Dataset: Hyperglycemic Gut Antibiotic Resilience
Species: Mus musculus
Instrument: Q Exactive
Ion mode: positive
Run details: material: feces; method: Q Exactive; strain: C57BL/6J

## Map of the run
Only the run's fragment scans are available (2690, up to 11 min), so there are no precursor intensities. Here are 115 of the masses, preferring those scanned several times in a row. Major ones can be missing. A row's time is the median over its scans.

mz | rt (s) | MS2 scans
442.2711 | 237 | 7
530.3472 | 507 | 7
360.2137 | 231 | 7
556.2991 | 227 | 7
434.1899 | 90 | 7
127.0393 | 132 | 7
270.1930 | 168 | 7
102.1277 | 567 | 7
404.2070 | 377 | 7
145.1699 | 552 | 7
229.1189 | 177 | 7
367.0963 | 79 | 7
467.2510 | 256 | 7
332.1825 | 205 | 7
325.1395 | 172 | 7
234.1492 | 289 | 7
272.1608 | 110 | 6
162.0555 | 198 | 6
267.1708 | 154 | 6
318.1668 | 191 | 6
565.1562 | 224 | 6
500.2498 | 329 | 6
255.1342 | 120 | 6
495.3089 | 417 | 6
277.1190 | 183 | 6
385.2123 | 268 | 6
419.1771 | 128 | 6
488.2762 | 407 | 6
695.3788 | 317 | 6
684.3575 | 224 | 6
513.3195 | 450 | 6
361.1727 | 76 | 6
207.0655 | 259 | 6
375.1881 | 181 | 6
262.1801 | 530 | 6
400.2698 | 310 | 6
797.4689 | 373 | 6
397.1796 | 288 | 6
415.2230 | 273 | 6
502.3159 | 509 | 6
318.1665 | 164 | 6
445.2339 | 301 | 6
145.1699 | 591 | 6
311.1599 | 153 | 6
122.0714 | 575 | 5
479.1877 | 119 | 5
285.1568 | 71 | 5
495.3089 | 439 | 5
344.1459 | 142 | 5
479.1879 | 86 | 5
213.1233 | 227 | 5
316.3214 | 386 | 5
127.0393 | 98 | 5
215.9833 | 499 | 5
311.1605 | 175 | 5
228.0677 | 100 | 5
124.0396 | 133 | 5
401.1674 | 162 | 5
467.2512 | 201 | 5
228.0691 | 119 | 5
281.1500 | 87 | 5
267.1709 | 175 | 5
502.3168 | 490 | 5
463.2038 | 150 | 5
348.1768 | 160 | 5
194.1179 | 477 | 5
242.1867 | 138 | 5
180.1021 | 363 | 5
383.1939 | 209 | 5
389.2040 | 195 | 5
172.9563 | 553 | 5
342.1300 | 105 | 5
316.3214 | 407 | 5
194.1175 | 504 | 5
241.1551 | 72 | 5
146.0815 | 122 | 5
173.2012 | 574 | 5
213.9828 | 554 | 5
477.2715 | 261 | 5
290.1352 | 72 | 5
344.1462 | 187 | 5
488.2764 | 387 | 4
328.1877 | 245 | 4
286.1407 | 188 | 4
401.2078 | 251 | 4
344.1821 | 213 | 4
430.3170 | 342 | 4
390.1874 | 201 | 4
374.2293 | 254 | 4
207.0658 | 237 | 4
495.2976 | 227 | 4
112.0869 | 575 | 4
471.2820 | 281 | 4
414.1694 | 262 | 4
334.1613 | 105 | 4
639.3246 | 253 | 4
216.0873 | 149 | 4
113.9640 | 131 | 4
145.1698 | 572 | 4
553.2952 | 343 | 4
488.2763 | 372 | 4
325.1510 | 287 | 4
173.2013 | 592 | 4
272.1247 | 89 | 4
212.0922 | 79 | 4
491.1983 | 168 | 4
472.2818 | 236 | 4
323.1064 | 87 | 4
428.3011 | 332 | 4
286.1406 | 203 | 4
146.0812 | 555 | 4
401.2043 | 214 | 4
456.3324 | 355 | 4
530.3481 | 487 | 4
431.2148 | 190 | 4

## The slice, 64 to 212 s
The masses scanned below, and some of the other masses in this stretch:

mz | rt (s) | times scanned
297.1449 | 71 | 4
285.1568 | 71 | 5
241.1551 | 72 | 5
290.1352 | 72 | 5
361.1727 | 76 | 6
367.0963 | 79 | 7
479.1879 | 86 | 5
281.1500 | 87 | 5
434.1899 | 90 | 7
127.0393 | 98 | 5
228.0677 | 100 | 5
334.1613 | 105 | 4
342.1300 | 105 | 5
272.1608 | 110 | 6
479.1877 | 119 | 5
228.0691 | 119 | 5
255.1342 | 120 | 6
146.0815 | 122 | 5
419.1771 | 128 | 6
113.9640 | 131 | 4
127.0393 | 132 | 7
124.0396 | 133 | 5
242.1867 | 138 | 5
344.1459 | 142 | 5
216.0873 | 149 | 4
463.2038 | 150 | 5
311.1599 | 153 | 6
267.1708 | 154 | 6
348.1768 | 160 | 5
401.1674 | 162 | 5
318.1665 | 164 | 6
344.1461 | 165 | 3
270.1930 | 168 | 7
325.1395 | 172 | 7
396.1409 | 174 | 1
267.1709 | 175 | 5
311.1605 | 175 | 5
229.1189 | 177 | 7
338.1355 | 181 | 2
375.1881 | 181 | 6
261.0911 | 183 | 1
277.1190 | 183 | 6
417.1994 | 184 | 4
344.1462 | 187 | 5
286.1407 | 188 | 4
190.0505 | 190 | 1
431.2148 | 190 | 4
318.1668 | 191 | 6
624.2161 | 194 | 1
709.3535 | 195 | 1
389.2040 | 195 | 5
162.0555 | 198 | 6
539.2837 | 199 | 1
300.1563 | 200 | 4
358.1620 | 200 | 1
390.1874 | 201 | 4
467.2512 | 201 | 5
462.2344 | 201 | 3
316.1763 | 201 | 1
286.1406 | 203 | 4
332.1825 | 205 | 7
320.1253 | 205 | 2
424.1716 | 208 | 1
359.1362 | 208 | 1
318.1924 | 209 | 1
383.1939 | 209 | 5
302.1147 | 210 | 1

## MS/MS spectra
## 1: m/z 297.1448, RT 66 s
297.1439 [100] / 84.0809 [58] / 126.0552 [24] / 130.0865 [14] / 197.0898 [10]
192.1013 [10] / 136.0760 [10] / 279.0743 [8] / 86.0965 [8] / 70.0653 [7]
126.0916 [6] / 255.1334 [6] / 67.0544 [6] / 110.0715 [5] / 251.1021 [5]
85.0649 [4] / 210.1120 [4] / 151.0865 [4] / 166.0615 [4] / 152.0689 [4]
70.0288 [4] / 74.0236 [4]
Likely formula C14H20N2O5 ([M+H]+, ion C14H21N2O5+). (p = 0.90).
Ranked candidates for C14H20N2O5 [M+H]+: CC(=O)NC(CCCCn1cc(O)c(=O)cc1C)C(=O)O (in silico), p=10%; CC(=O)NC(CCCCn1ccc(=O)c(O)c1C)C(=O)O (in silico), p=7%; not listed, p=83%
Peak assignments: 67.0544 = C5H7+; 70.0288 = C3H4NO+; 70.0653 = C4H8N+; 74.0236 = C2H4NO2+; 84.0809 = C5H10N+; 85.0649 = C5H9O+; 86.0965 = C5H12N+; 126.0552 = C6H8NO2+; 126.0916 = C7H12NO+; 130.0865 = C6H12NO2+; 136.0760 = C8H10NO+; 151.0865 = C8H11N2O+; 192.1013 = C11H14NO2+; 210.1120 = C11H16NO3+ loss of C3H5NO2; 251.1021 = C12H15N2O4+ loss of C2H6O; 255.1334 = C12H19N2O4+ loss of C2H2O; 297.1439 = precursor

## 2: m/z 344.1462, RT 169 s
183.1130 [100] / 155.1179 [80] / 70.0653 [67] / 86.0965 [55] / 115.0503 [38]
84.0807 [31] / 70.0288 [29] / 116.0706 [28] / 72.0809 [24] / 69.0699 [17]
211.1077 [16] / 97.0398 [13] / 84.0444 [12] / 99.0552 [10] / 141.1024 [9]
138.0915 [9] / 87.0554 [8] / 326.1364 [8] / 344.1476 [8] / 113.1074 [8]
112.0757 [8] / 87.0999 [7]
Likely formula C14H21N3O7 ([M+H]+, ion C14H22N3O7+). (p = 0.87).
Peak assignments: 69.0699 = C5H9+; 70.0288 = C3H4NO+; 70.0653 = C4H8N+; 72.0809 = C4H10N+; 84.0444 = C4H6NO+; 84.0807 = C5H10N+; 86.0965 = C5H12N+; 87.0554 = C3H7N2O+; 97.0398 = C4H5N2O+; 99.0552 = C4H7N2O+; 112.0757 = C6H10NO+; 113.1074 = C6H13N2+; 115.0503 = C4H7N2O2+; 116.0706 = C5H10NO2+; 138.0915 = C8H12NO+; 141.1024 = C7H13N2O+; 155.1179 = C8H15N2O+; 183.1130 = C9H15N2O2+; 211.1077 = C10H15N2O3+; 344.1476 = precursor

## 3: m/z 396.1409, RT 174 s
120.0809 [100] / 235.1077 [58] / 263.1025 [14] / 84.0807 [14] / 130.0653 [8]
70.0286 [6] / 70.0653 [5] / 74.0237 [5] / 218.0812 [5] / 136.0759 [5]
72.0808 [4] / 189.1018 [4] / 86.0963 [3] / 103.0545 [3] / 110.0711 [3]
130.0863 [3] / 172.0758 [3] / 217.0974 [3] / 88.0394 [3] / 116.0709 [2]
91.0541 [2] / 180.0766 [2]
Tentatively Asp-Phe-Asp, NC(CC(=O)O)C(=O)NC(Cc1ccccc1)C(=O)NC(CC(=O)O)C(=O)O or a related isomer (C17H21N3O8, [M+H]+). (p = 0.70). Likely class: Polypeptides.
Peak assignments: 70.0286 = C3H4NO+; 70.0653 = C4H8N+; 72.0808 = C4H10N+; 74.0237 = C2H4NO2+; 84.0807 = C5H10N+; 120.0809 = C8H10N+; 130.0653 = C9H8N+; 136.0759 = C8H10NO+; 218.0812 = C12H12NO3+; 235.1077 = C12H15N2O3+; 263.1025 = C13H15N2O4+

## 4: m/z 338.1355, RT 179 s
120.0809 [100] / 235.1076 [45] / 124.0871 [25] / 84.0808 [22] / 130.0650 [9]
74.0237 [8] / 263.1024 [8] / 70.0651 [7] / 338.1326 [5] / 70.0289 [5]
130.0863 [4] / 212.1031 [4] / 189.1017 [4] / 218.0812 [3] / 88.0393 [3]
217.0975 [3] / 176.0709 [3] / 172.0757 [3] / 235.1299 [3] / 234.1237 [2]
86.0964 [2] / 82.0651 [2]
Tentatively Asp-Phe-Gly, NC(CC(=O)O)C(=O)NC(Cc1ccccc1)C(=O)NCC(=O)O or a related isomer (C15H19N3O6, [M+H]+). (p = 0.51).
Ranked candidates for C15H19N3O6 [M+H]+: Asp-Phe-Gly, NC(CC(=O)O)C(=O)NC(Cc1ccccc1)C(=O)NCC(=O)O, p=10%; not listed, p=90%
Peak assignments: 70.0289 = C3H4NO+; 70.0651 = C4H8N+; 74.0237 = C2H4NO2+; 84.0808 = C5H10N+; 120.0809 = C8H10N+; 124.0871 = C6H10N3+; 130.0650 = C9H8N+; 130.0863 = C6H12NO2+; 212.1031 = C9H14N3O3+; 235.1076 = C12H15N2O3+; 263.1024 = C13H15N2O4+ loss of C2H5NO2; 338.1326 = precursor

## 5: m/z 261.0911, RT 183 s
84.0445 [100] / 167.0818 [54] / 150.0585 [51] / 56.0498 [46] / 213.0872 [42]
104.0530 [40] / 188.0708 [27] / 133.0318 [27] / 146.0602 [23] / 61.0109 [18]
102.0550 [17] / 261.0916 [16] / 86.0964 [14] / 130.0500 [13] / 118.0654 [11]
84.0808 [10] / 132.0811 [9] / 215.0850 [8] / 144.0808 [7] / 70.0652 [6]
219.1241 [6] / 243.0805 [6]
Tentative: PyroGlu-Met (C10H16N2O4S, [M+H]+), CSCCC(NC(=O)C1CCC(=O)N1)C(=O)O, or a close isomer.
Peak assignments: 84.0445 = C4H6NO+; 84.0808 = C5H10N+; 86.0964 = C5H12N+; 102.0550 = C4H8NO2+; 104.0530 = C4H10NS+; 130.0500 = C5H8NO3+; 133.0318 = C5H9O2S+; 150.0585 = C5H12NO2S+; 167.0818 = C8H11N2O2+ loss of C2H6O2S; 213.0872 = C9H13N2O4+ loss of CH4S; 215.0850 = C9H15N2O2S+ loss of CH2O2; 243.0805 = C10H15N2O3S+ loss of H2O; 261.0916 = precursor

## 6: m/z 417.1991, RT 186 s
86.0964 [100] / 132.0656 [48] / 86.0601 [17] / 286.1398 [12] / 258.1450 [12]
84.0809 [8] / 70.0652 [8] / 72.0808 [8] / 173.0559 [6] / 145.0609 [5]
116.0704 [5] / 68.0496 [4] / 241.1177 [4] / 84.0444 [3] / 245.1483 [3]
Likely formula C17H28N4O8 ([M+H]+, ion C17H29N4O8+). (p = 0.91).
Peak assignments: 70.0652 = C4H8N+; 72.0808 = C4H10N+; 84.0809 = C5H10N+; 86.0601 = C4H8NO+; 86.0964 = C5H12N+; 116.0704 = C5H10NO2+; 132.0656 = C5H10NO3+; 145.0609 = C5H9N2O3+; 173.0559 = C6H9N2O4+; 258.1450 = C11H20N3O4+; 286.1398 = C12H20N3O5+

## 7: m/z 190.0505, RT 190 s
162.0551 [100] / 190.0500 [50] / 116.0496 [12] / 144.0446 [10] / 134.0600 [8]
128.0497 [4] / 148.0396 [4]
Composition C10H8NO3+; not identified further. (p = 1.00). Likely class: Quinolines and derivatives.
Peak assignments: 116.0496 = C8H6N+ loss of C2H2O3; 134.0600 = C8H8NO+ loss of C2O2; 144.0446 = C9H6NO+ loss of CH2O2; 162.0551 = C9H8NO2+ loss of CO; 190.0500 = precursor

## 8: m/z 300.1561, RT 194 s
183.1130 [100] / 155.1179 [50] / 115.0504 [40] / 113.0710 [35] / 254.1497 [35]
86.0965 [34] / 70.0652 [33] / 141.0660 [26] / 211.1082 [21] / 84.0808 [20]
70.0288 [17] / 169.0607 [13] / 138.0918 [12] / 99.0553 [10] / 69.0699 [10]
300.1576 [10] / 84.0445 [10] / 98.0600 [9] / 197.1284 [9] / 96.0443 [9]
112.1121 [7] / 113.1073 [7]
Composition C13H22N3O5+; not identified further. Another ion of the same compound would help confirm this. (p = 0.91).
Peak assignments: 69.0699 = C5H9+; 70.0288 = C3H4NO+; 70.0652 = C4H8N+; 84.0445 = C4H6NO+; 84.0808 = C5H10N+; 86.0965 = C5H12N+; 96.0443 = C5H6NO+; 98.0600 = C5H8NO+; 99.0553 = C4H7N2O+; 112.1121 = C7H14N+; 113.0710 = C5H9N2O+; 113.1073 = C6H13N2+; 115.0504 = C4H7N2O2+; 138.0918 = C8H12NO+; 141.0660 = C6H9N2O2+; 155.1179 = C8H15N2O+; 169.0607 = C7H9N2O3+; 183.1130 = C9H15N2O2+; 197.1284 = C10H17N2O2+; 211.1082 = C10H15N2O3+ loss of C3H7NO2; 254.1497 = C12H20N3O3+ loss of CH2O2; 300.1576 = precursor

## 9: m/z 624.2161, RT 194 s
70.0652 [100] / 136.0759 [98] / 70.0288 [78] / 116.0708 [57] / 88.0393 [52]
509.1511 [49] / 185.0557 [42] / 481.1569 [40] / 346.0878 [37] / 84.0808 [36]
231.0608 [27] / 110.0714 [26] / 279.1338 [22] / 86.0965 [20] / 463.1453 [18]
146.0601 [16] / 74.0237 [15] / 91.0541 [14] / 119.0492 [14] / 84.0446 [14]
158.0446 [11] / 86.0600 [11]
Likely formula C26H33N5O13 ([M+H]+, ion C26H34N5O13+). (p = 0.99).
Peak assignments: 70.0288 = C3H4NO+; 70.0652 = C4H8N+; 74.0237 = C2H4NO2+; 84.0446 = C4H6NO+; 84.0808 = C5H10N+; 86.0600 = C4H8NO+; 86.0965 = C5H12N+; 88.0393 = C3H6NO2+; 91.0541 = C7H7+; 110.0714 = C5H8N3+; 116.0708 = C5H10NO2+; 119.0492 = C8H7O+; 136.0759 = C8H10NO+; 146.0601 = C9H8NO+; 158.0446 = C6H8NO4+; 185.0557 = C7H9N2O4+; 231.0608 = C8H11N2O6+; 279.1338 = C14H19N2O4+; 346.0878 = C12H16N3O9+; 481.1569 = C20H25N4O10+; 509.1511 = C21H25N4O11+

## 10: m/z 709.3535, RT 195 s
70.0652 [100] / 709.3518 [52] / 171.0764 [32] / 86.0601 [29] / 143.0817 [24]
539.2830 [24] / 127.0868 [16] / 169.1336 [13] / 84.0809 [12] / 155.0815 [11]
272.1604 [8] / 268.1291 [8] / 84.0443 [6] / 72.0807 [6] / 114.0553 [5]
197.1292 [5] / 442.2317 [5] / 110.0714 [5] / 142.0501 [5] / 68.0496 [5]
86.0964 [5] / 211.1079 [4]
Likely formula C31H48N8O11 ([M+H]+, ion C31H49N8O11+). (p = 0.94). Likely class: Polypeptides.
Peak assignments: 68.0496 = C4H6N+; 70.0652 = C4H8N+; 72.0807 = C4H10N+; 84.0443 = C4H6NO+; 84.0809 = C5H10N+; 86.0601 = C4H8NO+; 86.0964 = C5H12N+; 110.0714 = C5H8N3+; 114.0553 = C5H8NO2+; 127.0868 = C6H11N2O+; 142.0501 = C6H8NO3+; 143.0817 = C6H11N2O2+; 155.0815 = C7H11N2O2+; 169.1336 = C9H17N2O+; 171.0764 = C7H11N2O3+; 197.1292 = C10H17N2O2+; 211.1079 = C10H15N2O3+; 268.1291 = C12H18N3O4+; 272.1604 = C12H22N3O4+; 539.2830 = C24H39N6O8+; 709.3518 = precursor

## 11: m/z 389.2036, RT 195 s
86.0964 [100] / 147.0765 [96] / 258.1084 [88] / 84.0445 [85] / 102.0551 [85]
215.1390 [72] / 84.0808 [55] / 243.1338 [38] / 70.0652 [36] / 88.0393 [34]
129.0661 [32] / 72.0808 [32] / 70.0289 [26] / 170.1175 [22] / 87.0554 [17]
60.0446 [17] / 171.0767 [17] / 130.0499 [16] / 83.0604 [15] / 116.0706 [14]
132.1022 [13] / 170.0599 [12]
Likely formula C16H28N4O7 ([M+H]+, ion C16H29N4O7+). (p = 0.98).
Ranked candidates for C16H28N4O7 [M+H]+: Ile-Glu-Gln, CCC(C)C(N)C(=O)NC(CCC(=O)O)C(=O)NC(CCC(N)=O)C(=O)O, p=7%; Leu-Glu-Gln, CC(C)CC(N)C(=O)NC(CCC(=O)O)C(=O)NC(CCC(N)=O)C(=O)O, p=5%; not listed, p=88%
Peak assignments: 60.0446 = C2H6NO+; 70.0289 = C3H4NO+; 70.0652 = C4H8N+; 72.0808 = C4H10N+; 83.0604 = C4H7N2+; 84.0445 = C4H6NO+; 84.0808 = C5H10N+; 86.0964 = C5H12N+; 87.0554 = C3H7N2O+; 88.0393 = C3H6NO2+; 102.0551 = C4H8NO2+; 116.0706 = C5H10NO2+; 129.0661 = C5H9N2O2+; 130.0499 = C5H8NO3+; 132.1022 = C6H14NO2+; 147.0765 = C5H11N2O3+; 170.0599 = C11H8NO+; 170.1175 = C9H16NO2+; 171.0767 = C7H11N2O3+; 215.1390 = C10H19N2O3+; 243.1338 = C11H19N2O4+; 258.1084 = C10H16N3O5+

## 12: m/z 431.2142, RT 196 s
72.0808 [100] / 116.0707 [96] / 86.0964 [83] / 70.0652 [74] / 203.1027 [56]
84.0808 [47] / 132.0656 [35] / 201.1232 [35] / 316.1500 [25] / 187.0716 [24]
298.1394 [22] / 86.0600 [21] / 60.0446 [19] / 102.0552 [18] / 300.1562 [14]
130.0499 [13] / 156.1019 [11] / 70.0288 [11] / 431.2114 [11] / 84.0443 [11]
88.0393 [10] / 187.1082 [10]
Likely formula C18H30N4O8 ([M+H]+, ion C18H31N4O8+). (p = 0.99).
Peak assignments: 60.0446 = C2H6NO+; 70.0288 = C3H4NO+; 70.0652 = C4H8N+; 72.0808 = C4H10N+; 84.0443 = C4H6NO+; 84.0808 = C5H10N+; 86.0600 = C4H8NO+; 86.0964 = C5H12N+; 88.0393 = C3H6NO2+; 102.0552 = C4H8NO2+; 116.0707 = C5H10NO2+; 130.0499 = C5H8NO3+; 132.0656 = C5H10NO3+; 156.1019 = C8H14NO2+; 187.0716 = C7H11N2O4+; 187.1082 = C8H15N2O3+; 201.1232 = C9H17N2O3+; 203.1027 = C8H15N2O4+; 298.1394 = C13H20N3O5+; 300.1562 = C13H22N3O5+; 316.1500 = C13H22N3O6+; 431.2114 = precursor

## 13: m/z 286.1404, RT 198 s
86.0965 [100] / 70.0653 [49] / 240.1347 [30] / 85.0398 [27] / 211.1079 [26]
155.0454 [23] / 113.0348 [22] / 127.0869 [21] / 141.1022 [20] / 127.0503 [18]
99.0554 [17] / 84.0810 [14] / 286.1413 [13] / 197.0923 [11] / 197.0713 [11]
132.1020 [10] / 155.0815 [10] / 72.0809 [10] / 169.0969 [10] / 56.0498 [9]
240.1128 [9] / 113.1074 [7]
Best ion formula, uncertain: C12H20N3O5+. (p = 0.52).
Peak assignments: 56.0498 = C3H6N+; 70.0653 = C4H8N+; 72.0809 = C4H10N+; 84.0810 = C5H10N+; 85.0398 = C3H5N2O+; 86.0965 = C5H12N+; 99.0554 = C4H7N2O+; 113.0348 = C4H5N2O2+; 113.1074 = C6H13N2+; 127.0503 = C5H7N2O2+; 127.0869 = C6H11N2O+; 132.1020 = C6H14NO2+; 141.1022 = C7H13N2O+; 155.0454 = C6H7N2O3+; 155.0815 = C7H11N2O2+; 169.0969 = C8H13N2O2+; 197.0713 = C12H9N2O+; 197.0923 = C9H13N2O3+ loss of C3H7NO2; 211.1079 = C10H15N2O3+ loss of C2H5NO2; 240.1347 = C11H18N3O3+ loss of CH2O2; 286.1413 = precursor

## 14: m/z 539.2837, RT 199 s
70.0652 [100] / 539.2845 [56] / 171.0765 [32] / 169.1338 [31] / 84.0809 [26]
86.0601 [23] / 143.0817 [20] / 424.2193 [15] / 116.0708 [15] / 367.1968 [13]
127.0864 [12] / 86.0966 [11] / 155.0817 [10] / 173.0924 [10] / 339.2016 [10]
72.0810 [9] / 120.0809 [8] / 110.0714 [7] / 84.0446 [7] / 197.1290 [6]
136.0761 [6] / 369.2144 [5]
Ranked ion formulas (unconfirmed): C24H39N6O8+, score 0.17. Low-mass fragments fit 173.0924 C7H13N2O3+, 171.0765 C7H11N2O3+, 169.1338 C9H17N2O+, 155.0817 C7H11N2O2+, 143.0817 C6H11N2O2+, 136.0761 C8H10NO+, 127.0864 C6H11N2O+, 120.0809 C8H10N+, 116.0708 C5H10NO2+, 110.0714 C5H8N3+, 86.0966 C5H12N+, 86.0601 C4H8NO+, 84.0809 C5H10N+, 84.0446 C4H6NO+, 72.0810 C4H10N+, 70.0652 C4H8N+. Possible markers: 84.0809 (lysine or pipecolate immonium), 70.0652 (proline immonium).

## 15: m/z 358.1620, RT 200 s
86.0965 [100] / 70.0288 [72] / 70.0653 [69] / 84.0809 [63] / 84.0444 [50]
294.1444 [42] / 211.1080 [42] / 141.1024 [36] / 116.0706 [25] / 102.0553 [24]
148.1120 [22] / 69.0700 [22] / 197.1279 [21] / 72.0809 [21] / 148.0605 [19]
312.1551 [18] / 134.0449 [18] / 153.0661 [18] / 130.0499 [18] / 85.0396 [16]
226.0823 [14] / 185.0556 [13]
Composition C15H24N3O7+; not identified further. (p = 0.99).
Peak assignments: 69.0700 = C5H9+; 70.0288 = C3H4NO+; 70.0653 = C4H8N+; 72.0809 = C4H10N+; 84.0444 = C4H6NO+; 84.0809 = C5H10N+; 85.0396 = C3H5N2O+; 86.0965 = C5H12N+; 102.0553 = C4H8NO2+; 116.0706 = C5H10NO2+; 130.0499 = C5H8NO3+; 134.0449 = C4H8NO4+; 141.1024 = C7H13N2O+; 148.0605 = C5H10NO4+; 148.1120 = C10H14N+; 153.0661 = C7H9N2O2+; 185.0556 = C7H9N2O4+; 197.1279 = C10H17N2O2+; 211.1080 = C10H15N2O3+; 226.0823 = C9H12N3O4+; 294.1444 = C14H20N3O4+ loss of CH2O2 + H2O; 312.1551 = C14H22N3O5+ loss of CH2O2

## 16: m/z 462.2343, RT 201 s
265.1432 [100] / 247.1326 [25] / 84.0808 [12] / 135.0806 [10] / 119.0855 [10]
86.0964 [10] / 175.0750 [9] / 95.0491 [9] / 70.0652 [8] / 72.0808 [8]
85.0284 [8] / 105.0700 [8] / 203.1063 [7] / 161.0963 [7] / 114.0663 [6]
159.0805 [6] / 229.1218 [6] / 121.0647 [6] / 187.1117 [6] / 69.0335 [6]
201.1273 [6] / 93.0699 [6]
Composition C21H36NO10+; not identified further. (p = 0.99).
Peak assignments: 69.0335 = C4H5O+; 85.0284 = C4H5O2+; 93.0699 = C7H9+; 95.0491 = C6H7O+; 105.0700 = C8H9+; 119.0855 = C9H11+; 121.0647 = C8H9O+; 135.0806 = C9H11O+; 159.0805 = C11H11O+; 161.0963 = C11H13O+; 175.0750 = C11H11O2+; 187.1117 = C13H15O+; 201.1273 = C14H17O+; 203.1063 = C13H15O2+; 229.1218 = C15H17O2+; 247.1326 = C15H19O3+; 265.1432 = C15H21O4+

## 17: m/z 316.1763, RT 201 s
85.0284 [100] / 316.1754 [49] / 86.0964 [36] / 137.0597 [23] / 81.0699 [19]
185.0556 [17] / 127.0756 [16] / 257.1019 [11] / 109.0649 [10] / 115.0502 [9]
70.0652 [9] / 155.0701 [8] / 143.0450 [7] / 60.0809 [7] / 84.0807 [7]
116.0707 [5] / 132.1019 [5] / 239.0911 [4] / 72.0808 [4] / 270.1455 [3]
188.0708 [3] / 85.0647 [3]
acylcarnitine; CAR 8:2;O2; C15H25NO6; [M+H]+.
Peak assignments: 60.0809 = C3H10N+; 70.0652 = C4H8N+; 81.0699 = C6H9+; 84.0807 = C5H10N+; 85.0284 = C4H5O2+; 86.0964 = C5H12N+; 109.0649 = C7H9O+; 116.0707 = C5H10NO2+; 127.0756 = C7H11O2+; 132.1019 = C6H14NO2+; 137.0597 = C8H9O2+; 155.0701 = C8H11O3+; 239.0911 = C12H15O5+; 257.1019 = C12H17O6+ loss of C3H9N; 316.1754 = precursor

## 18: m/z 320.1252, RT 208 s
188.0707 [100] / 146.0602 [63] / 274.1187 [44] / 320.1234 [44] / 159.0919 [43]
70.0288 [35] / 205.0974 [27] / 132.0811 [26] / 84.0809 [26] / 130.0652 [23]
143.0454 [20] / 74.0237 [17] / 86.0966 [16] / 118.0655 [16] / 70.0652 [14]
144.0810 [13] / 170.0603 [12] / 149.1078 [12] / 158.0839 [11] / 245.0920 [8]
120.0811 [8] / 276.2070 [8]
Tentatively NC(CC(=O)NC(Cc1c[nH]c2ccccc12)C(=O)O)C(=O)O or a related isomer (C15H17N3O5, [M+H]+). (p = 0.52).
Ranked candidates for C15H17N3O5 [M+H]+: NC(CC(=O)NC(Cc1c[nH]c2ccccc12)C(=O)O)C(=O)O, p=40%; aspartyltryptophan, NC(CC(=O)O)C(=O)NC(Cc1c[nH]c2ccccc12)C(=O)O, p=21%; not listed, p=39%
Peak assignments: 70.0288 = C3H4NO+; 70.0652 = C4H8N+; 74.0237 = C2H4NO2+; 84.0809 = C5H10N+; 86.0966 = C5H12N+; 118.0655 = C8H8N+; 120.0811 = C8H10N+; 130.0652 = C9H8N+; 132.0811 = C9H10N+; 143.0454 = C5H7N2O3+; 144.0810 = C10H10N+; 146.0602 = C9H8NO+; 149.1078 = C9H13N2+; 158.0839 = C10H10N2+•; 159.0919 = C10H11N2+; 170.0603 = C11H8NO+; 188.0707 = C11H10NO2+; 205.0974 = C11H13N2O2+; 245.0920 = C13H13N2O3+ loss of C2H5NO2; 274.1187 = C14H16N3O3+ loss of CH2O2; 320.1234 = precursor

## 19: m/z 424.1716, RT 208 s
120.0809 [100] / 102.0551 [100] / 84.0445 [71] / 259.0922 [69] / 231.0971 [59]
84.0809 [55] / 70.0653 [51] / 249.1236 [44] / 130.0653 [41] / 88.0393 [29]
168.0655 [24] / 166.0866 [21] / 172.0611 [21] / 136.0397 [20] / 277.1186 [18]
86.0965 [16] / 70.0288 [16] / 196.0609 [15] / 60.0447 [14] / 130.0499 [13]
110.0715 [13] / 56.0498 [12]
Likely formula C19H25N3O8 ([M+H]+, ion C19H26N3O8+). (p = 0.99).
Peak assignments: 56.0498 = C3H6N+; 60.0447 = C2H6NO+; 70.0288 = C3H4NO+; 70.0653 = C4H8N+; 84.0445 = C4H6NO+; 84.0809 = C5H10N+; 86.0965 = C5H12N+; 88.0393 = C3H6NO2+; 102.0551 = C4H8NO2+; 110.0715 = C5H8N3+; 120.0809 = C8H10N+; 130.0499 = C5H8NO3+; 130.0653 = C9H8N+; 136.0397 = C7H6NO2+; 166.0866 = C9H12NO2+; 168.0655 = C8H10NO3+; 172.0611 = C7H10NO4+; 196.0609 = C9H10NO4+; 231.0971 = C9H15N2O5+; 249.1236 = C13H17N2O3+; 259.0922 = C10H15N2O6+; 277.1186 = C14H17N2O4+

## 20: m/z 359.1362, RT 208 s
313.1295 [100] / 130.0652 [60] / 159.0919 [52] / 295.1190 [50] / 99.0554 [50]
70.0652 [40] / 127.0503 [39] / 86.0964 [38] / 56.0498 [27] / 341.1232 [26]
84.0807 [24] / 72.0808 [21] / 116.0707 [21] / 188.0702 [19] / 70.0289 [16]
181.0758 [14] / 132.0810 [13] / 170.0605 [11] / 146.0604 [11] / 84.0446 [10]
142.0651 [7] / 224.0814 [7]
Likely formula C17H18N4O5 ([M+H]+, ion C17H19N4O5+). (p = 0.94).
Ranked candidates for C17H18N4O5 [M+H]+: CN1CC(=O)N(CC(=O)NC(Cc2c[nH]c3ccccc23)C(=O)O)C1=O (in silico), p=9%; CC1NC(=O)N(CC(=O)NC(Cc2c[nH]c3ccccc23)C(=O)O)C1=O (in silico), p=3%; not listed, p=88%
Peak assignments: 56.0498 = C3H6N+; 70.0289 = C3H4NO+; 70.0652 = C4H8N+; 72.0808 = C4H10N+; 84.0446 = C4H6NO+; 84.0807 = C5H10N+; 86.0964 = C5H12N+; 99.0554 = C4H7N2O+; 116.0707 = C5H10NO2+; 127.0503 = C5H7N2O2+; 130.0652 = C9H8N+; 132.0810 = C9H10N+; 142.0651 = C10H8N+; 146.0604 = C9H8NO+; 159.0919 = C10H11N2+; 170.0605 = C11H8NO+; 181.0758 = C12H9N2+; 188.0702 = C11H10NO2+; 224.0814 = C13H10N3O+; 295.1190 = C16H15N4O2+ loss of CH2O2 + H2O; 313.1295 = C16H17N4O3+ loss of CH2O2

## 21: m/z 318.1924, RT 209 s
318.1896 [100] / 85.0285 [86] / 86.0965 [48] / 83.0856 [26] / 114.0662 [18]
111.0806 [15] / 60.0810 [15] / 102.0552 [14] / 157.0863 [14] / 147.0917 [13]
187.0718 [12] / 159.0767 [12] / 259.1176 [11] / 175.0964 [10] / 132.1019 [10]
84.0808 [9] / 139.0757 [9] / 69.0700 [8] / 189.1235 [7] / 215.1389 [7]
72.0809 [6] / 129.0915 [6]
acylcarnitine; CAR 8:1;O2; C15H27NO6; [M+H]+.
Peak assignments: 60.0810 = C3H10N+; 69.0700 = C5H9+; 72.0809 = C4H10N+; 83.0856 = C6H11+; 84.0808 = C5H10N+; 85.0285 = C4H5O2+; 86.0965 = C5H12N+; 102.0552 = C4H8NO2+; 111.0806 = C7H11O+; 129.0915 = C7H13O2+; 132.1019 = C6H14NO2+; 139.0757 = C8H11O2+; 157.0863 = C8H13O3+; 175.0964 = C8H15O4+; 259.1176 = C12H19O6+ loss of C3H9N; 318.1896 = precursor

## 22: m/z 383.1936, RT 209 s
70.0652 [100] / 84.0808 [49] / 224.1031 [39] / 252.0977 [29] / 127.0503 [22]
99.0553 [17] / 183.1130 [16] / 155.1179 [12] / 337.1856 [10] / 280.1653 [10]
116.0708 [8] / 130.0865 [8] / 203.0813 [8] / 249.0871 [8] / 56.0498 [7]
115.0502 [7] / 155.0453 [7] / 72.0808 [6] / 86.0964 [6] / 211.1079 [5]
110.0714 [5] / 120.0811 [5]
Composition C17H27N4O6+; not identified further. Another ion of the same compound would help confirm this. (p = 0.91).
Peak assignments: 56.0498 = C3H6N+; 70.0652 = C4H8N+; 72.0808 = C4H10N+; 84.0808 = C5H10N+; 86.0964 = C5H12N+; 99.0553 = C4H7N2O+; 110.0714 = C5H8N3+; 115.0502 = C4H7N2O2+; 116.0708 = C5H10NO2+; 120.0811 = C8H10N+; 127.0503 = C5H7N2O2+; 130.0865 = C6H12NO2+; 155.0453 = C6H7N2O3+; 155.1179 = C8H15N2O+; 183.1130 = C9H15N2O2+; 203.0813 = C11H11N2O2+; 211.1079 = C10H15N2O3+; 224.1031 = C10H14N3O3+; 249.0871 = C12H13N2O4+; 252.0977 = C11H14N3O4+; 280.1653 = C14H22N3O3+

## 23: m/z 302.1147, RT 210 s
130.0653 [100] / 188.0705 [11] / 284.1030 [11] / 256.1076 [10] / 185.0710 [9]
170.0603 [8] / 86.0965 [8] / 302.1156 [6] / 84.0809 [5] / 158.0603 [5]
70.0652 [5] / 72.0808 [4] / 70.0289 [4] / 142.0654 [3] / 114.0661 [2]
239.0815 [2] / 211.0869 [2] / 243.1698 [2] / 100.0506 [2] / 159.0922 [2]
Comes out with scan 18, and together they fit one molecule, C15H17N3O5, as [M+H]+ there and [M+H-H2O]+ here. That would make the ion C15H16N3O4+.
Peak assignments: 70.0652 = C4H8N+; 72.0808 = C4H10N+; 84.0809 = C5H10N+; 130.0653 = C9H8N+; 158.0603 = C10H8NO+; 170.0603 = C11H8NO+; 185.0710 = C11H9N2O+; 188.0705 = C11H10NO2+; 256.1076 = C14H14N3O2+ loss of CH2O2; 284.1030 = C15H14N3O3+ loss of H2O; 302.1156 = precursor

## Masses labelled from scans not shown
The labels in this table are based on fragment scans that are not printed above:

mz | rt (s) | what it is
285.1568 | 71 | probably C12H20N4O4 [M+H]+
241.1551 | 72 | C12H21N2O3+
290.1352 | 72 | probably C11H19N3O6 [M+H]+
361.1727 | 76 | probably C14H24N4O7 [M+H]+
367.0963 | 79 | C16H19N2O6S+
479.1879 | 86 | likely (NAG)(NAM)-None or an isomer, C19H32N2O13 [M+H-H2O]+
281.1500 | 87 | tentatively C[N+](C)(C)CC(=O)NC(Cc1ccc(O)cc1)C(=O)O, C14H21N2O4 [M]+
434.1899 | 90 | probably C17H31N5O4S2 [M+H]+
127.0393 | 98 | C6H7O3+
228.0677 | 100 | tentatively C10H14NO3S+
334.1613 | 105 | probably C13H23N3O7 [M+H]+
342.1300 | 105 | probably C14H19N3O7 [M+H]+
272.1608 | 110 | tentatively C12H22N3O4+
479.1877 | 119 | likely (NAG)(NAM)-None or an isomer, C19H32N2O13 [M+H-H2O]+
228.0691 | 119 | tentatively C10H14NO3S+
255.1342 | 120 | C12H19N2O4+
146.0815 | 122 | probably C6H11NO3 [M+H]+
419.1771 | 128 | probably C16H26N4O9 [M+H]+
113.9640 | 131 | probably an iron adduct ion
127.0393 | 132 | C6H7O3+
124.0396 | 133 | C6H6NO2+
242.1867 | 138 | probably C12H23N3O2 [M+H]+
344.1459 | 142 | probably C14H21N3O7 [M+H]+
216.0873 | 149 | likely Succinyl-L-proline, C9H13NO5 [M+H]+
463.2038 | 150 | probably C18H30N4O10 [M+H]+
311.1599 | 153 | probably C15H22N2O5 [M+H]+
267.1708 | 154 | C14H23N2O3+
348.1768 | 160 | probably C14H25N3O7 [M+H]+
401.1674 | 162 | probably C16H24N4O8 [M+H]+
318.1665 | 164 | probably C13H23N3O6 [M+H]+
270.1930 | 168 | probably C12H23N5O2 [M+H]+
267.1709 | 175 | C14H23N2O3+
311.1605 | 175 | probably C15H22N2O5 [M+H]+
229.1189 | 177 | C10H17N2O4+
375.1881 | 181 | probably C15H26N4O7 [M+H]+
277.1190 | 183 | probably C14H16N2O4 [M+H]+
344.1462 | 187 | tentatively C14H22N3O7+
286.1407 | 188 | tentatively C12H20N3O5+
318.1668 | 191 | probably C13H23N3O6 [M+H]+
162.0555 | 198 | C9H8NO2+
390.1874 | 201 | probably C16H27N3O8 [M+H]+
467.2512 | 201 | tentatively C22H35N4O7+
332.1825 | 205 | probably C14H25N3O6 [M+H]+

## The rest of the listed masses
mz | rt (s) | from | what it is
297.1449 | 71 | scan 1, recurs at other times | probably C14H20N2O5 [M+H]+ (perhaps background, or a peak's tail)
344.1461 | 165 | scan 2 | probably C14H21N3O7 [M+H]+
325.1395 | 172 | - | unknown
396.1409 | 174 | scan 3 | tentatively Asp-Phe-Asp or an isomer, C17H21N3O8 [M+H]+
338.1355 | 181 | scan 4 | tentatively Asp-Phe-Gly or an isomer, C15H19N3O6 [M+H]+
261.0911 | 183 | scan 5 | tentatively PyroGlu-Met or an isomer, C10H16N2O4S [M+H]+
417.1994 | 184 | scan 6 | probably C17H28N4O8 [M+H]+
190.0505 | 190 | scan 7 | C10H8NO3+
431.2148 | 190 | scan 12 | probably C18H30N4O8 [M+H]+
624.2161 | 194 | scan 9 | probably C26H33N5O13 [M+H]+
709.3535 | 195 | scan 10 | probably C31H48N8O11 [M+H]+
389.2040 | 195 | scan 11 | probably C16H28N4O7 [M+H]+
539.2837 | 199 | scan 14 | unknown
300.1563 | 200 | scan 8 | probably C13H22N3O5+
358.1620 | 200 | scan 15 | C15H24N3O7+
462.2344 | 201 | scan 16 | C21H36NO10+
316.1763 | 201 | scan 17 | CAR 8:2;O2, C15H25NO6 [M+H]+
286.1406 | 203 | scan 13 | tentatively C12H20N3O5+
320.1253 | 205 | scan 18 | tentatively NC(CC(=O)NC(Cc1c[nH]c2ccccc12)C(=O)O)C(=O)O or an isomer, C15H17N3O5 [M+H]+
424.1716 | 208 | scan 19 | probably C19H25N3O8 [M+H]+
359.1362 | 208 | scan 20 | probably C17H18N4O5 [M+H]+
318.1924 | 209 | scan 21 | CAR 8:1;O2, C15H27NO6 [M+H]+
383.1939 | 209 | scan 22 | probably C17H27N4O6+
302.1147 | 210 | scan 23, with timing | probably [M+H-H2O]+ of the molecule that gives 320.1253 (tentatively NC(CC(=O)NC(Cc1c[nH]c2ccccc12)C(=O)O)C(=O)O or an isomer)

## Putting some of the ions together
- At 205 s, 2 masses probably come from one molecule, tentatively NC(CC(=O)NC(Cc1c[nH]c2ccccc12)C(=O)O)C(=O)O or an isomer (C15H17N3O5): 320.1253 [M+H]+ and 302.1147 [M+H-H2O]+.